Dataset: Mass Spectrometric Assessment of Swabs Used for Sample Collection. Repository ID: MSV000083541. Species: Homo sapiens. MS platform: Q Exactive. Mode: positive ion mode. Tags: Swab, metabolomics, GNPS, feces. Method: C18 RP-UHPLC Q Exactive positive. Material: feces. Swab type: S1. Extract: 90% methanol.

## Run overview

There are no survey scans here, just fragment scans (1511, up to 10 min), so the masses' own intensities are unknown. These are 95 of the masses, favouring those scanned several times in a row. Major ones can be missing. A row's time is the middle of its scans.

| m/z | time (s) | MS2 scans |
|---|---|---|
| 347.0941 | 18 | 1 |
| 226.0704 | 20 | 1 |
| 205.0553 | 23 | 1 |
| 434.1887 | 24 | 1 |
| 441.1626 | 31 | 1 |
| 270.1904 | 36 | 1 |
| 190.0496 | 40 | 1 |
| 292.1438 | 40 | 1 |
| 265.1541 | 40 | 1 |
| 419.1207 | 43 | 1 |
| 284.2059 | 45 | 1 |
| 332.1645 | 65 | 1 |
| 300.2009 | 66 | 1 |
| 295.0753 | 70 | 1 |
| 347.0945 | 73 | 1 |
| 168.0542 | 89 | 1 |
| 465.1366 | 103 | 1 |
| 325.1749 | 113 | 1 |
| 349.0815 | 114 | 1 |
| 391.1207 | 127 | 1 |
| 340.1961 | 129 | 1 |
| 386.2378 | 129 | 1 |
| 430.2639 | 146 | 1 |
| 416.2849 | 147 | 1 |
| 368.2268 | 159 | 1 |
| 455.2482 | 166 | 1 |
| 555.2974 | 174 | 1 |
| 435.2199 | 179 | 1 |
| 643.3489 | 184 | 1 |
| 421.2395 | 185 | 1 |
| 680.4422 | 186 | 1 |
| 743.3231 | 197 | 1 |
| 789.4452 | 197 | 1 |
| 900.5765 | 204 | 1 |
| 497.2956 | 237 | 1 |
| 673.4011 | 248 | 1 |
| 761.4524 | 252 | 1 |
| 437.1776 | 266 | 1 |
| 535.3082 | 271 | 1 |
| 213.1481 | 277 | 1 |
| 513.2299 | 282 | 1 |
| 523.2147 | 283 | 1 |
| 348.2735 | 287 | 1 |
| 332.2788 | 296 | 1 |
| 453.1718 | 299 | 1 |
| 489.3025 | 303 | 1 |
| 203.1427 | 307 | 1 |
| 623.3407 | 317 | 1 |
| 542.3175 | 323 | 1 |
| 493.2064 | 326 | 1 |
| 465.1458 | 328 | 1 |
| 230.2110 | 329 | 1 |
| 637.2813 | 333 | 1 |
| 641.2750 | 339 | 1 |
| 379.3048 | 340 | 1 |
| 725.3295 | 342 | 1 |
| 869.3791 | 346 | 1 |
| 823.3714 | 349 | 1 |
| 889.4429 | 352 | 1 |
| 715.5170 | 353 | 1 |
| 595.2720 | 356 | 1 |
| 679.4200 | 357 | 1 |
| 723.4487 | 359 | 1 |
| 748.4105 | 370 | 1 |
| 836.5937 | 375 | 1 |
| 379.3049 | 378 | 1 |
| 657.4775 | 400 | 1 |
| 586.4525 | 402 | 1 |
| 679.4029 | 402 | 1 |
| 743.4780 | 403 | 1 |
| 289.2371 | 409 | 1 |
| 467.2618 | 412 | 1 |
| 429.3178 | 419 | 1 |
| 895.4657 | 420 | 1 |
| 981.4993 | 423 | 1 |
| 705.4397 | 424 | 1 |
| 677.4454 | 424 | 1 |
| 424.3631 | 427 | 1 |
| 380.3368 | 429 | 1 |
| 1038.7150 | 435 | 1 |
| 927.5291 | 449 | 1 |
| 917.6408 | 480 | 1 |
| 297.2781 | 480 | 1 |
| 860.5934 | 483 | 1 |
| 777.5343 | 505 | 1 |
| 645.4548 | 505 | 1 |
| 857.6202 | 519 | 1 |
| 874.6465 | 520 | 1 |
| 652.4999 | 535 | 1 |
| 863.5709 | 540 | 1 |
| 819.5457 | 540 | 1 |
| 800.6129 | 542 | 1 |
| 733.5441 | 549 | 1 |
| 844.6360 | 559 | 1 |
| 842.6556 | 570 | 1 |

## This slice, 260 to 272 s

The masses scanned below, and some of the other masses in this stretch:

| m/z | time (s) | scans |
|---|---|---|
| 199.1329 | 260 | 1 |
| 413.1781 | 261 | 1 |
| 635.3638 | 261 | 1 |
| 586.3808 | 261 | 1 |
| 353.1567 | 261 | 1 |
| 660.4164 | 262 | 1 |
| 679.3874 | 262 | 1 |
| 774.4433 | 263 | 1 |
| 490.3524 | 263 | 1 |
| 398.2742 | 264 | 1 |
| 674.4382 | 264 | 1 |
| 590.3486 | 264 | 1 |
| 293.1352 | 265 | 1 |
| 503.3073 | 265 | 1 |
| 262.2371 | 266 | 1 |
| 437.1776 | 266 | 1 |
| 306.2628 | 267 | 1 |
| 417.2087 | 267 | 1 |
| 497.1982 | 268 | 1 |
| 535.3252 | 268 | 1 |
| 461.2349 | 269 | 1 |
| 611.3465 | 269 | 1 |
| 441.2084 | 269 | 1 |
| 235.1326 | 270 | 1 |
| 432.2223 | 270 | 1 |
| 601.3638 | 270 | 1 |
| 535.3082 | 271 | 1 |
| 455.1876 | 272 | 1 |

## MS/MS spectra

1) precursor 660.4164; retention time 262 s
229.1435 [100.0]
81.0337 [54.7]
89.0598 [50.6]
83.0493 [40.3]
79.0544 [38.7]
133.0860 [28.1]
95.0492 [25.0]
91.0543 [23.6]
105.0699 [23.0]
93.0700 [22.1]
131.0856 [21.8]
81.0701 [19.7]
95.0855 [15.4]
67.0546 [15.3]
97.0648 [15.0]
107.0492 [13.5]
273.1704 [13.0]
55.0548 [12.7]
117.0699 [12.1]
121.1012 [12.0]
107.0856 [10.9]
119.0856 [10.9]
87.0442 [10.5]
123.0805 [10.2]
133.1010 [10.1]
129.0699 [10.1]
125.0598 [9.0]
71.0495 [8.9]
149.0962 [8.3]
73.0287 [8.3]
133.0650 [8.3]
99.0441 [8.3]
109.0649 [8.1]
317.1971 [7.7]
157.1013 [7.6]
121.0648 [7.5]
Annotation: Likely formula C30H58O14 ([M+NH4]+, ion C30H62NO14+).
Ranked candidates for C30H58O14 [M+NH4]+:
  13% O=C(O)CCCCCCCCC(=O)OCCOCCOCCOCCOCCOCCOCCOCCOCCOCCO (in silico)
  87% not listed
Assigned peaks:
  55.0548 C4H7+
  67.0546 C5H7+
  71.0495 C4H7O+
  73.0287 C3H5O2+
  79.0544 C6H7+
  81.0337 C5H5O+
  81.0701 C6H9+
  83.0493 C5H7O+
  87.0442 C4H7O2+
  89.0598 C4H9O2+
  91.0543 C7H7+
  93.0700 C7H9+
  95.0492 C6H7O+
  95.0855 C7H11+
  97.0648 C6H9O+
  99.0441 C5H7O2+
  105.0699 C8H9+
  107.0492 C7H7O+
  107.0856 C8H11+
  109.0649 C7H9O+
  117.0699 C9H9+
  119.0856 C9H11+
  121.0648 C8H9O+
  121.1012 C9H13+
  123.0805 C8H11O+
  125.0598 C7H9O2+
  129.0699 C10H9+
  133.0650 C9H9O+
  149.0962 C10H13O+
  157.1013 C12H13+
  229.1435 C12H21O4+
  273.1704 C14H25O5+
  317.1971 C16H29O6+

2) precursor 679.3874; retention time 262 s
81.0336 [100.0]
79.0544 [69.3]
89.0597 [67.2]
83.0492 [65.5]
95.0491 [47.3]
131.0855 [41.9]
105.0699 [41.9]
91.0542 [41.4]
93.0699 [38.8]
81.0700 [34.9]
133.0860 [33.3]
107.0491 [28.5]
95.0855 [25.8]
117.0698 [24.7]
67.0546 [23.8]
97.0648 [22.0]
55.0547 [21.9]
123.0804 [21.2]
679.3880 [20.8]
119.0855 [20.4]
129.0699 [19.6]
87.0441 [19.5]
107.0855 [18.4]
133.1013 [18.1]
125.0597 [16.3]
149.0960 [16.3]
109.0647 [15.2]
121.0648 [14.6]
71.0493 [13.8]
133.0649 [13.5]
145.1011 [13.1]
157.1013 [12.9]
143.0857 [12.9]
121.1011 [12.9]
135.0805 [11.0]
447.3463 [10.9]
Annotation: Low-mass fragments fit 157.1013 C12H13+, 149.0960 C10H13O+, 145.1011 C11H13+, 143.0857 C11H11+, 135.0805 C9H11O+, 129.0699 C10H9+, 125.0597 C7H9O2+, 123.0804 C8H11O+, 121.1011 C9H13+, 121.0648 C8H9O+, 119.0855 C9H11+, 117.0698 C9H9+, 109.0647 C7H9O+, 107.0855 C8H11+, 107.0491 C7H7O+, 105.0699 C8H9+, 97.0648 C6H9O+, 95.0855 C7H11+, 95.0491 C6H7O+, 93.0699 C7H9+, 91.0542 C7H7+, 89.0597 C4H9O2+, 87.0441 C4H7O2+, 83.0492 C5H7O+, 81.0700 C6H9+, 81.0336 C5H5O+, 79.0544 C6H7+, 71.0493 C4H7O+, 67.0546 C5H7+, 55.0547 C4H7+. Commonly read as 91.0542 (benzyl or tropylium), 89.0597 (polyethylene glycol unit), though other structures fit. Ranked ion formulas (unconfirmed): C33H59O14+ 0.25. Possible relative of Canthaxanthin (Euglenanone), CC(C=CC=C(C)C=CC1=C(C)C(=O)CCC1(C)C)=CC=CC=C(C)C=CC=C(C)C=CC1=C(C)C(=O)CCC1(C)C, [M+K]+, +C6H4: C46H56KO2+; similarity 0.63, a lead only.

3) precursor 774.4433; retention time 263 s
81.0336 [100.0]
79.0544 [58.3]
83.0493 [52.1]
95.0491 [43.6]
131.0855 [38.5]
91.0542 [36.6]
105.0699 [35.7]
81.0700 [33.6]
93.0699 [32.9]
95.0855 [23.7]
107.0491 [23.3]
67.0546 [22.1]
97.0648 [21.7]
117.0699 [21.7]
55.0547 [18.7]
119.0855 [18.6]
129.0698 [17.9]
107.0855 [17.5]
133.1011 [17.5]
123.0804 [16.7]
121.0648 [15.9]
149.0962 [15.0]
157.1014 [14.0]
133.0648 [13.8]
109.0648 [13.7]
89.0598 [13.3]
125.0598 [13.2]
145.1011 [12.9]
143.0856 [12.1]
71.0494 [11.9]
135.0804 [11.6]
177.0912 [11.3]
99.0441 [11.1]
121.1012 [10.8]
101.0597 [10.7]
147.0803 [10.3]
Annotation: Low-mass fragments fit 157.1014 C12H13+, 149.0962 C10H13O+, 145.1011 C11H13+, 143.0856 C11H11+, 135.0804 C9H11O+, 129.0698 C10H9+, 125.0598 C7H9O2+, 123.0804 C8H11O+, 121.1012 C9H13+, 121.0648 C8H9O+, 119.0855 C9H11+, 117.0699 C9H9+, 109.0648 C7H9O+, 107.0855 C8H11+, 107.0491 C7H7O+, 105.0699 C8H9+, 101.0597 C5H9O2+, 99.0441 C5H7O2+, 97.0648 C6H9O+, 95.0855 C7H11+, 95.0491 C6H7O+, 93.0699 C7H9+, 91.0542 C7H7+, 89.0598 C4H9O2+, 83.0493 C5H7O+, 81.0700 C6H9+, 81.0336 C5H5O+, 79.0544 C6H7+, 71.0494 C4H7O+, 67.0546 C5H7+, 55.0547 C4H7+. Commonly read as 91.0542 (benzyl or tropylium), though other structures fit.

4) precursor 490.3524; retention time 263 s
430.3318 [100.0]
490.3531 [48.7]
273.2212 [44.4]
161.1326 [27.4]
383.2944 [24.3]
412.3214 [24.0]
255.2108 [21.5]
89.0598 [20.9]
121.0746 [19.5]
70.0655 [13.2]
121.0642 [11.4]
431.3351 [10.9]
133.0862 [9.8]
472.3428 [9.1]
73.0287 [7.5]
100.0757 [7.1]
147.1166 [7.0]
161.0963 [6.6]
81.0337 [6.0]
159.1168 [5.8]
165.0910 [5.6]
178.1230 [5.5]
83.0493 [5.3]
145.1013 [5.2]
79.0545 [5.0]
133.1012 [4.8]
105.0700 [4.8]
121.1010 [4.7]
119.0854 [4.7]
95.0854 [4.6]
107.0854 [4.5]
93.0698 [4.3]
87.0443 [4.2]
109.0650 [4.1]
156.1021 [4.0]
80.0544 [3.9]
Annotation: Ion formula C29H48NO5+; adduct and structure open. Class: Steroids and steroid derivatives.
Assigned peaks:
  70.0655 C4H8N+
  73.0287 C3H5O2+
  79.0545 C6H7+
  81.0337 C5H5O+
  83.0493 C5H7O+
  87.0443 C4H7O2+
  93.0698 C7H9+
  95.0854 C7H11+
  100.0757 C5H10NO+
  105.0700 C8H9+
  107.0854 C8H11+
  109.0650 C7H9O+
  119.0854 C9H11+
  121.0642 C8H9O+
  121.1010 C9H13+
  145.1013 C11H13+
  147.1166 C11H15+
  156.1021 C8H14NO2+
  159.1168 C12H15+
  161.0963 C11H13O+
  161.1326 C12H17+
  165.0910 C10H13O2+
  178.1230 C11H16NO+
  255.2108 C19H27+
  273.2212 C19H29O+
  383.2944 C26H39O2+
  412.3214 C27H42NO2+
  430.3318 C27H44NO3+
  472.3428 C29H46NO4+
  490.3531 C29H48NO5+ (precursor)

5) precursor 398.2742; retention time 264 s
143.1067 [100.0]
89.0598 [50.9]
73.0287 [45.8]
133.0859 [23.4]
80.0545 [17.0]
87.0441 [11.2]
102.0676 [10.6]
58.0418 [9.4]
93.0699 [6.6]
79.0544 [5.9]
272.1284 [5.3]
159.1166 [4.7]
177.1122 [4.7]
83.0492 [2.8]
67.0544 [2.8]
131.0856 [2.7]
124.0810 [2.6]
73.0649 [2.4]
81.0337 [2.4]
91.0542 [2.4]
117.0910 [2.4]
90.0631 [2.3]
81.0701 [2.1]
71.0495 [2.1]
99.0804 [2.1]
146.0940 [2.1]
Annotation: Likely formula C18H36O8 ([M+NH4]+, ion C18H40NO8+).
Assigned peaks:
  73.0287 C3H5O2+
  79.0544 C6H7+
  87.0441 C4H7O2+
  89.0598 C4H9O2+
  93.0699 C7H9+
  143.1067 C8H15O2+
  159.1166 C12H15+

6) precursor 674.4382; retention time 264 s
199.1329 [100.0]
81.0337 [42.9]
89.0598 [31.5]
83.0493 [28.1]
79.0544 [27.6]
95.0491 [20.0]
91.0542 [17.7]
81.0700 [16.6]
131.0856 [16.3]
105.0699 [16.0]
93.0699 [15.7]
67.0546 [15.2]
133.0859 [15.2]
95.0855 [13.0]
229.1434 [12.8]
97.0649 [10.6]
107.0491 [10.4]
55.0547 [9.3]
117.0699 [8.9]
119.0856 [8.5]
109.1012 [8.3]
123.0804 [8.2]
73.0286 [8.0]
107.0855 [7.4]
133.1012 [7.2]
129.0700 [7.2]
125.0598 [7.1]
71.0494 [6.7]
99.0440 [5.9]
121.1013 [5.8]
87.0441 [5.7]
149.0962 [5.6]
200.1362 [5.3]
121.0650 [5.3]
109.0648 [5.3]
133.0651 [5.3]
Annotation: Ranked ion formulas (unconfirmed): C35H65NO9P+ 0.62. If C35H65NO9P+: fragment formulas: 229.1434 C12H21O4+, 199.1329 C11H19O3+, 149.0962 C10H13O+, 133.0651 C9H9O+, 129.0700 C10H9+, 125.0598 C7H9O2+, 123.0804 C8H11O+, 121.1013 C9H13+, 121.0650 C8H9O+, 119.0856 C9H11+, 117.0699 C9H9+, 109.1012 C8H13+, 109.0648 C7H9O+, 107.0855 C8H11+, 107.0491 C7H7O+, 105.0699 C8H9+, 99.0440 C5H7O2+, 97.0649 C6H9O+, 95.0855 C7H11+, 95.0491 C6H7O+, 93.0699 C7H9+, 91.0542 C7H7+, 87.0441 C4H7O2+, 83.0493 C5H7O+, 81.0700 C6H9+, 81.0337 C5H5O+, 79.0544 C6H7+, 73.0286 C3H5O2+, 71.0494 C4H7O+, 67.0546 C5H7+, 55.0547 C4H7+.

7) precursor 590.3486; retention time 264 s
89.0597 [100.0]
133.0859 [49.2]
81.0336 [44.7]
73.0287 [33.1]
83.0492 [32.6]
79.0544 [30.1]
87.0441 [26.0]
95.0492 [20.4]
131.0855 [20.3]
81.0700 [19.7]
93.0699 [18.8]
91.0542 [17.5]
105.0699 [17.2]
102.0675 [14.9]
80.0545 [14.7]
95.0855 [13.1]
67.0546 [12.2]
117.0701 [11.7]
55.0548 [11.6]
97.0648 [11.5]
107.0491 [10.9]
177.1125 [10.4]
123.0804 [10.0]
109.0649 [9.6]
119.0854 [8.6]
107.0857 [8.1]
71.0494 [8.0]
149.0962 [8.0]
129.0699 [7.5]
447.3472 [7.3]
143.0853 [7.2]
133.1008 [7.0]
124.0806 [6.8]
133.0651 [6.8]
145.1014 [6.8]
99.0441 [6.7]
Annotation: Low-mass fragments fit 149.0962 C10H13O+, 145.1014 C11H13+, 143.0853 C11H11+, 129.0699 C10H9+, 123.0804 C8H11O+, 119.0854 C9H11+, 117.0701 C9H9+, 109.0649 C7H9O+, 107.0857 C8H11+, 107.0491 C7H7O+, 105.0699 C8H9+, 99.0441 C5H7O2+, 97.0648 C6H9O+, 95.0855 C7H11+, 95.0492 C6H7O+, 93.0699 C7H9+, 91.0542 C7H7+, 89.0597 C4H9O2+, 87.0441 C4H7O2+, 83.0492 C5H7O+, 81.0700 C6H9+, 81.0336 C5H5O+, 79.0544 C6H7+, 73.0287 C3H5O2+, 71.0494 C4H7O+, 67.0546 C5H7+, 55.0548 C4H7+. Commonly read as 91.0542 (benzyl or tropylium), 89.0597 (polyethylene glycol unit), though other structures fit.

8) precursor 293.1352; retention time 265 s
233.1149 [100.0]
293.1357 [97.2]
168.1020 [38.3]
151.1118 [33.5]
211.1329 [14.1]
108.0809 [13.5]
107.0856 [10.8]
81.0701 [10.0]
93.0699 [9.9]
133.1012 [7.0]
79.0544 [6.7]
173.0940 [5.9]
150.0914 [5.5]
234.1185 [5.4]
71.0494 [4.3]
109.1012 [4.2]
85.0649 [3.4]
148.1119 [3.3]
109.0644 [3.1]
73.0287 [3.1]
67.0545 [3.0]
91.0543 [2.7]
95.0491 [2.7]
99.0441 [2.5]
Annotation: Best ion formula, uncertain: C14H22NaO5+.
Assigned peaks:
  71.0494 C4H7O+
  79.0544 C6H7+
  81.0701 C6H9+
  93.0699 C7H9+
  107.0856 C8H11+
  109.1012 C8H13+
  151.1118 C10H15O+
  173.0940 C10H14NaO+
  211.1329 C12H19O3+
  233.1149 C12H18NaO3+
  293.1357 C14H22NaO5+ (precursor)

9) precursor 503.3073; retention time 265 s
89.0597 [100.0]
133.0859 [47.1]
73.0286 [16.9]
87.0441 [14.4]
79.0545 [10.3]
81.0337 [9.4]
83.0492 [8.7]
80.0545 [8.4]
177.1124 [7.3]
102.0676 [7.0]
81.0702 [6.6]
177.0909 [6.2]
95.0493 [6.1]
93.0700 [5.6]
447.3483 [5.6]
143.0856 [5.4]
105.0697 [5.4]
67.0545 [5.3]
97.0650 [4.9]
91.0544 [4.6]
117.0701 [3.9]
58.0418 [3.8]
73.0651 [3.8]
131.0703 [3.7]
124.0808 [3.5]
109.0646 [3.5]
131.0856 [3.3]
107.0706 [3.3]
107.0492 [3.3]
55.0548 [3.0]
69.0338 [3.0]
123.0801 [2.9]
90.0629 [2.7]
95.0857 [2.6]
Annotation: Tentatively undecaethylene glycol, OCCOCCOCCOCCOCCOCCOCCOCCOCCOCCOCCO (C22H46O12, [M+H]+). A better scan would help confirm this.
Ranked candidates for C22H46O12 [M+H]+:
  63% undecaethylene glycol, OCCOCCOCCOCCOCCOCCOCCOCCOCCOCCOCCO
  37% not listed
Assigned peaks:
  67.0545 C5H7+
  73.0286 C3H5O2+
  79.0545 C6H7+
  81.0337 C5H5O+
  81.0702 C6H9+
  83.0492 C5H7O+
  87.0441 C4H7O2+
  89.0597 C4H9O2+
  91.0544 C7H7+
  93.0700 C7H9+
  95.0493 C6H7O+
  97.0650 C6H9O+
  105.0697 C8H9+
  143.0856 C11H11+
  177.0909 C11H13O2+

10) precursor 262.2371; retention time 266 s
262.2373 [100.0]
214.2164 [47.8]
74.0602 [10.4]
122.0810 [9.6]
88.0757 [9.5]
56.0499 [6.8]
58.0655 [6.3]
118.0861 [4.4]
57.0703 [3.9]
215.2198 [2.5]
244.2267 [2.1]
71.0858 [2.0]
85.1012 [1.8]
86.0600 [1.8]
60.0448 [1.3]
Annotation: Ion formula C14H32NO3+; adduct and structure open.
Assigned peaks:
  56.0499 C3H6N+
  57.0703 C4H9+
  58.0655 C3H8N+
  71.0858 C5H11+
  74.0602 C3H8NO+
  88.0757 C4H10NO+
  118.0861 C5H12NO2+
  122.0810 C4H12NO3+
  214.2164 C13H28NO+
  244.2267 C14H30NO2+
  262.2373 C14H32NO3+ (precursor)

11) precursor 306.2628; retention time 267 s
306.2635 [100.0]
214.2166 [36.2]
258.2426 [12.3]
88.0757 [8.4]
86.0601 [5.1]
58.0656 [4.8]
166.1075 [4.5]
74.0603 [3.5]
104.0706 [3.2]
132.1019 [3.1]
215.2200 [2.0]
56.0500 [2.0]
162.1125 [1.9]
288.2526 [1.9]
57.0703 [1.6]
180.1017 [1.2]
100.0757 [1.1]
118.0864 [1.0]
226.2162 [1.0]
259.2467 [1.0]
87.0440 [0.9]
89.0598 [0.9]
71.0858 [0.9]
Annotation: Best ion formula, uncertain: C16H36NO4+.
Ranked candidates for C16H35NO4 [M+H]+:
  9% 3-[decyl(2,3-dihydroxypropyl)amino]propane-1,2-diol, CCCCCCCCCCN(CC(O)CO)CC(O)CO
  6% CCCCCCCCCC[N+]([O-])(CCO)CCOCCO (in silico)
  85% not listed
Assigned peaks:
  56.0500 C3H6N+
  57.0703 C4H9+
  58.0656 C3H8N+
  74.0603 C3H8NO+
  86.0601 C4H8NO+
  88.0757 C4H10NO+
  104.0706 C4H10NO2+
  132.1019 C6H14NO2+
  162.1125 C7H16NO3+
  166.1075 C6H16NO4+
  214.2166 C13H28NO+
  258.2426 C15H32NO2+
  288.2526 C16H34NO3+
  306.2635 C16H36NO4+ (precursor)

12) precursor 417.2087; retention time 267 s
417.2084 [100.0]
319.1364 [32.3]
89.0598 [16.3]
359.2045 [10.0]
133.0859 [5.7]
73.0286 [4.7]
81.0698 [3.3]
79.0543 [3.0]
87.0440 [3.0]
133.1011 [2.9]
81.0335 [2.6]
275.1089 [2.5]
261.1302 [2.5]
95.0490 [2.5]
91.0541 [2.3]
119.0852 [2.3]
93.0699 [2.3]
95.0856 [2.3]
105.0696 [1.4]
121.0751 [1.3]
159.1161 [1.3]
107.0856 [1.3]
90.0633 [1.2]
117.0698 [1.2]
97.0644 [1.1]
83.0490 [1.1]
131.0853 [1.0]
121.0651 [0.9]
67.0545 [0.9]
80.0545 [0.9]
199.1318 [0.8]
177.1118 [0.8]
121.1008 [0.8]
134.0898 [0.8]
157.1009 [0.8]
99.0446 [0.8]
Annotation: Likely formula C18H34O9 ([M+Na]+, ion C18H34NaO9+).
Ranked candidates for C18H34O9 [M+Na]+:
  10% CCCCCC(=O)OCCOCCOCCOCCOCCOCC(=O)O
  90% not listed
Assigned peaks:
  73.0286 C3H5O2+
  79.0543 C6H7+
  81.0335 C5H5O+
  81.0698 C6H9+
  87.0440 C4H7O2+
  89.0598 C4H9O2+
  91.0541 C7H7+
  93.0699 C7H9+
  95.0490 C6H7O+
  95.0856 C7H11+
  105.0696 C8H9+
  119.0852 C9H11+
  261.1302 C10H22NaO6+
  319.1364 C12H24NaO8+
  359.2045 C16H32NaO7+
  417.2084 C18H34NaO9+ (precursor)

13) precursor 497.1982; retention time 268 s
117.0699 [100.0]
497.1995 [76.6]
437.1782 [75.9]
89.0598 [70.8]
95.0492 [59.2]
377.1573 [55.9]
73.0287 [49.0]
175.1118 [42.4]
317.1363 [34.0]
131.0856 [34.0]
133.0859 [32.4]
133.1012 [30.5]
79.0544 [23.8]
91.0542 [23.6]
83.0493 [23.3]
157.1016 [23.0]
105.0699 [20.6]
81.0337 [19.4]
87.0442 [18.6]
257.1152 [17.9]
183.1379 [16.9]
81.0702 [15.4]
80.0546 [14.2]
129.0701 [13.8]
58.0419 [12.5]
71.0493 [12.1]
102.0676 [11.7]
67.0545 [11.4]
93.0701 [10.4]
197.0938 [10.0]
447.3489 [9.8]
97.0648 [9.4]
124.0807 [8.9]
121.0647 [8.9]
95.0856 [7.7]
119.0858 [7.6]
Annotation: Likely formula C22H34O11 ([M+Na]+, ion C22H34NaO11+).
Assigned peaks:
  67.0545 C5H7+
  71.0493 C4H7O+
  73.0287 C3H5O2+
  79.0544 C6H7+
  81.0337 C5H5O+
  81.0702 C6H9+
  83.0493 C5H7O+
  87.0442 C4H7O2+
  89.0598 C4H9O2+
  91.0542 C7H7+
  93.0701 C7H9+
  95.0492 C6H7O+
  95.0856 C7H11+
  97.0648 C6H9O+
  105.0699 C8H9+
  117.0699 C9H9+
  119.0858 C9H11+
  121.0647 C8H9O+
  129.0701 C10H9+
  157.1016 C12H13+
  175.1118 C12H15O+
  183.1379 C11H19O2+
  197.0938 C12H14NaO+
  257.1152 C14H18NaO3+
  317.1363 C16H22NaO5+
  377.1573 C18H26NaO7+
  437.1782 C20H30NaO9+
  497.1995 C22H34NaO11+ (precursor)

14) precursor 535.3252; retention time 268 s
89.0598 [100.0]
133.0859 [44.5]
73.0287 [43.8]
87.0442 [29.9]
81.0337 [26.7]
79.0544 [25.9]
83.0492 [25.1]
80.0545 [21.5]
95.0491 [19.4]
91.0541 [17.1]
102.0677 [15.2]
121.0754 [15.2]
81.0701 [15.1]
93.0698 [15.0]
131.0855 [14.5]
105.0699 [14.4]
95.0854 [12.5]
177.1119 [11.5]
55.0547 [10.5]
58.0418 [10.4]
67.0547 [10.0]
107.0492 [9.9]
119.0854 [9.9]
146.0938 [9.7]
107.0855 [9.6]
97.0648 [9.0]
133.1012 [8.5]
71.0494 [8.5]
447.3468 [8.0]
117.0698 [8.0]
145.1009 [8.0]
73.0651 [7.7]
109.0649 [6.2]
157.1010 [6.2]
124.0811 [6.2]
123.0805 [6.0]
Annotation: Best ion formula, uncertain: C30H47O8+. A better scan would help confirm this.
Assigned peaks:
  55.0547 C4H7+
  67.0547 C5H7+
  71.0494 C4H7O+
  73.0287 C3H5O2+
  73.0651 C4H9O+
  79.0544 C6H7+
  81.0337 C5H5O+
  81.0701 C6H9+
  83.0492 C5H7O+
  87.0442 C4H7O2+
  91.0541 C7H7+
  93.0698 C7H9+
  95.0491 C6H7O+
  95.0854 C7H11+
  97.0648 C6H9O+
  105.0699 C8H9+
  107.0492 C7H7O+
  107.0855 C8H11+
  109.0649 C7H9O+
  117.0698 C9H9+
  119.0854 C9H11+
  123.0805 C8H11O+
  145.1009 C11H13+
  157.1010 C12H13+
  447.3468 C28H47O4+

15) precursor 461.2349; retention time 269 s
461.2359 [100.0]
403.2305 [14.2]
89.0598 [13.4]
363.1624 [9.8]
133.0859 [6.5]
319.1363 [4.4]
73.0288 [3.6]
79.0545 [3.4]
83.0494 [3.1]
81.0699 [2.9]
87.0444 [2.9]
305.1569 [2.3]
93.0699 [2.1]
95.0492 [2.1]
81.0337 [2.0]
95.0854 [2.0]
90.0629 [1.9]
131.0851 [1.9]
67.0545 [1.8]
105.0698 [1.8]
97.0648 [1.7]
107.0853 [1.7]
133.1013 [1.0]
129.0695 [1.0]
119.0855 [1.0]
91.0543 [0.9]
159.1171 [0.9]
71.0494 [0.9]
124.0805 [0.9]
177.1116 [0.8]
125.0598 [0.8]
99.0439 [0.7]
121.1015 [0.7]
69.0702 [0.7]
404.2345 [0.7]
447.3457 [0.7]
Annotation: Best ion formula, uncertain: C20H38NaO10+.
Ranked candidates for C20H38O10 [M+Na]+:
  18% CCCCCC(=O)OCCOCCOCCOCCOCCOCCOCC(=O)O
  82% not listed
Assigned peaks:
  67.0545 C5H7+
  69.0702 C5H9+
  71.0494 C4H7O+
  73.0288 C3H5O2+
  79.0545 C6H7+
  81.0337 C5H5O+
  81.0699 C6H9+
  83.0494 C5H7O+
  87.0444 C4H7O2+
  89.0598 C4H9O2+
  91.0543 C7H7+
  93.0699 C7H9+
  95.0492 C6H7O+
  95.0854 C7H11+
  97.0648 C6H9O+
  99.0439 C5H7O2+
  105.0698 C8H9+
  107.0853 C8H11+
  119.0855 C9H11+
  121.1015 C9H13+
  125.0598 C7H9O2+
  129.0695 C10H9+
  159.1171 C12H15+
  305.1569 C12H26NaO7+
  319.1363 C12H24NaO8+
  363.1624 C14H28NaO9+
  403.2305 C18H36NaO8+
  461.2359 C20H38NaO10+ (precursor)

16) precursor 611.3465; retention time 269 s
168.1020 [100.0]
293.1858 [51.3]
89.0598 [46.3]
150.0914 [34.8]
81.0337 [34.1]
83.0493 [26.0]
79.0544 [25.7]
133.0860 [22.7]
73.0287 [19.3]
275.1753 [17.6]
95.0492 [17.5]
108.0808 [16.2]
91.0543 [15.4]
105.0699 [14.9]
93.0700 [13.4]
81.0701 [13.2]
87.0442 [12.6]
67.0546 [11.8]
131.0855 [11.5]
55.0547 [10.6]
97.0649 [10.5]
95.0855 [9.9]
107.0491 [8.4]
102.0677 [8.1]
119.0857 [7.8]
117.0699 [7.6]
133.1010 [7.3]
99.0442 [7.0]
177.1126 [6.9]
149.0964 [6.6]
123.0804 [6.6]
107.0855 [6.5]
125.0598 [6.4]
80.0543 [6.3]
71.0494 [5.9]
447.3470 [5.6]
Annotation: Low-mass fragments fit 150.0914 C9H12NO+, 149.0964 C10H13O+, 125.0598 C7H9O2+, 123.0804 C8H11O+, 119.0857 C9H11+, 117.0699 C9H9+, 108.0808 C7H10N+, 107.0855 C8H11+, 107.0491 C7H7O+, 105.0699 C8H9+, 99.0442 C5H7O2+, 97.0649 C6H9O+, 95.0855 C7H11+, 95.0492 C6H7O+, 93.0700 C7H9+, 91.0543 C7H7+, 89.0598 C4H9O2+, 87.0442 C4H7O2+, 83.0493 C5H7O+, 81.0701 C6H9+, 81.0337 C5H5O+, 79.0544 C6H7+, 73.0287 C3H5O2+, 71.0494 C4H7O+, 67.0546 C5H7+, 55.0547 C4H7+. Commonly read as 91.0543 (benzyl or tropylium), 89.0598 (polyethylene glycol unit), though other structures fit.

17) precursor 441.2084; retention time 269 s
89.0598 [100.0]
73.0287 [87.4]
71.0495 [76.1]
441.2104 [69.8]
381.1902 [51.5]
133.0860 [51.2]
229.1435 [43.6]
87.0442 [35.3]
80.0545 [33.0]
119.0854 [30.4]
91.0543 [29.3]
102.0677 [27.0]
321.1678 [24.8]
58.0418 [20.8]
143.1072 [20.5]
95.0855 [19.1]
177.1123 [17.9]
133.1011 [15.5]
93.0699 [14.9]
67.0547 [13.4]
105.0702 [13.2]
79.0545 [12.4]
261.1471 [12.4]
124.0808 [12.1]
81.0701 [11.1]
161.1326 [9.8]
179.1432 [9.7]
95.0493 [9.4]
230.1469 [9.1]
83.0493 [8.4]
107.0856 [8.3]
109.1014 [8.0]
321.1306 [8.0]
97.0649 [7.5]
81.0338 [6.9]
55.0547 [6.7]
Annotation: Likely formula C20H34O9 ([M+Na]+, ion C20H34NaO9+).
Assigned peaks:
  55.0547 C4H7+
  67.0547 C5H7+
  71.0495 C4H7O+
  73.0287 C3H5O2+
  79.0545 C6H7+
  81.0338 C5H5O+
  81.0701 C6H9+
  83.0493 C5H7O+
  87.0442 C4H7O2+
  89.0598 C4H9O2+
  91.0543 C7H7+
  93.0699 C7H9+
  95.0493 C6H7O+
  95.0855 C7H11+
  97.0649 C6H9O+
  105.0702 C8H9+
  107.0856 C8H11+
  109.1014 C8H13+
  119.0854 C9H11+
  143.1072 C8H15O2+
  161.1326 C12H17+
  179.1432 C12H19O+
  229.1435 C12H21O4+
  261.1471 C14H22NaO3+
  321.1306 C15H22NaO6+
  321.1678 C16H26NaO5+
  381.1902 C20H29O7+
  441.2104 C20H34NaO9+ (precursor)

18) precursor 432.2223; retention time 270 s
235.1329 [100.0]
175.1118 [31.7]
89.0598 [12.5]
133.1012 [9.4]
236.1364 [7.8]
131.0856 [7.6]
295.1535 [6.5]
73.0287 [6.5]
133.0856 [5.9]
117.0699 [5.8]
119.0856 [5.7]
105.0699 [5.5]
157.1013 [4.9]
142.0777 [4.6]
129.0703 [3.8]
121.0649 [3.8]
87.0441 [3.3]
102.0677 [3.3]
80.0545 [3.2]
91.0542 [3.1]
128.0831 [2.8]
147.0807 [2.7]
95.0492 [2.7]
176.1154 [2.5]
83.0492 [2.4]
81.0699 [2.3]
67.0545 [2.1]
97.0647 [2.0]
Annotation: Likely formula C20H30O9 ([M+NH4]+, ion C20H34NO9+). Class: Carboxylic acids and derivatives.
Assigned peaks:
  73.0287 C3H5O2+
  89.0598 C4H9O2+
  105.0699 C8H9+
  117.0699 C9H9+
  119.0856 C9H11+
  157.1013 C12H13+
  175.1118 C12H15O+
  235.1329 C14H19O3+
  295.1535 C16H23O5+

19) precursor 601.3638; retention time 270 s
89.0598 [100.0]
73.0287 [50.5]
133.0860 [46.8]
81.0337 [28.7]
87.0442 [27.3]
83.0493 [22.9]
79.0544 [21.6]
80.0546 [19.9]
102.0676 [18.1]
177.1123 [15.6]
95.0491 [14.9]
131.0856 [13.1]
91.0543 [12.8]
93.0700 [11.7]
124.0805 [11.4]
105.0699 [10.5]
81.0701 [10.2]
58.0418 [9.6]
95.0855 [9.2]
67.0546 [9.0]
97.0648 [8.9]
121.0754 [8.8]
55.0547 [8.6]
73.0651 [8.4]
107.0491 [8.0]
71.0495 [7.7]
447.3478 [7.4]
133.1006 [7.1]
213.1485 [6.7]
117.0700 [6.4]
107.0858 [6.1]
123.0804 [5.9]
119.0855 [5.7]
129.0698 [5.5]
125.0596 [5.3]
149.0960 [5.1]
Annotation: Low-mass fragments fit 149.0960 C10H13O+, 129.0698 C10H9+, 125.0596 C7H9O2+, 123.0804 C8H11O+, 121.0754 C7H9N2+, 119.0855 C9H11+, 117.0700 C9H9+, 107.0858 C8H11+, 107.0491 C7H7O+, 105.0699 C8H9+, 97.0648 C6H9O+, 95.0855 C7H11+, 95.0491 C6H7O+, 93.0700 C7H9+, 91.0543 C7H7+, 89.0598 C4H9O2+, 87.0442 C4H7O2+, 83.0493 C5H7O+, 81.0701 C6H9+, 81.0337 C5H5O+, 79.0544 C6H7+, 73.0651 C4H9O+, 73.0287 C3H5O2+, 71.0495 C4H7O+, 67.0546 C5H7+, 55.0547 C4H7+. Commonly read as 89.0598 (polyethylene glycol unit), though other structures fit.

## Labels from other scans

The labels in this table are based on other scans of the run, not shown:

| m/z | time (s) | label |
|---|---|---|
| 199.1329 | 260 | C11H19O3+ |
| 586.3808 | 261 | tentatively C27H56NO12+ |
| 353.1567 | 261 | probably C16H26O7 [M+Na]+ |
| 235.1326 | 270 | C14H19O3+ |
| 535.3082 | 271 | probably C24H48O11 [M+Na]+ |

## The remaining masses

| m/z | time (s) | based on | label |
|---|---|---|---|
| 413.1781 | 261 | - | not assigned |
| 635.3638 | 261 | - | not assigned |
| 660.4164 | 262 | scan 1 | probably C30H58O14 [M+NH4]+ |
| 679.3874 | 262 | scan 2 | not assigned |
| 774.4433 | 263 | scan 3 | not assigned |
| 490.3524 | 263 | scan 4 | C29H48NO5+ |
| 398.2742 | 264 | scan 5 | probably C18H36O8 [M+NH4]+ |
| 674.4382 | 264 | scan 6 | not assigned |
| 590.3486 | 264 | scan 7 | not assigned |
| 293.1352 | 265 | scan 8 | tentatively C14H22NaO5+ |
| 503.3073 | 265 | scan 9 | tentatively undecaethylene glycol, C22H46O12 [M+H]+, usually a lab contaminant |
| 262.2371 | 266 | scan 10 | C14H32NO3+ |
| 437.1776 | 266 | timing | probably [M+Na]+ of the molecule that gives 432.2223 (C20H30O9) |
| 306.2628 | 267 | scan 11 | tentatively C16H36NO4+ |
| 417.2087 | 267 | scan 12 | probably C18H34O9 [M+Na]+ |
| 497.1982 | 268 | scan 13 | probably C22H34O11 [M+Na]+ |
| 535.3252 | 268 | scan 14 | tentatively C30H47O8+ |
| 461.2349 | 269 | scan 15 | tentatively C20H38NaO10+ |
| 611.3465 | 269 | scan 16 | not assigned |
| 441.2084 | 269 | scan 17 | probably C20H34O9 [M+Na]+ |
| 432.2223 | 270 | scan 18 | probably C20H30O9 [M+NH4]+ |
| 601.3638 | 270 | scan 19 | not assigned |
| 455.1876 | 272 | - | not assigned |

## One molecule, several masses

- At 270 s, 2 masses probably come from one molecule, C20H30O9: 432.2223 [M+NH4]+ and 437.1776 [M+Na]+.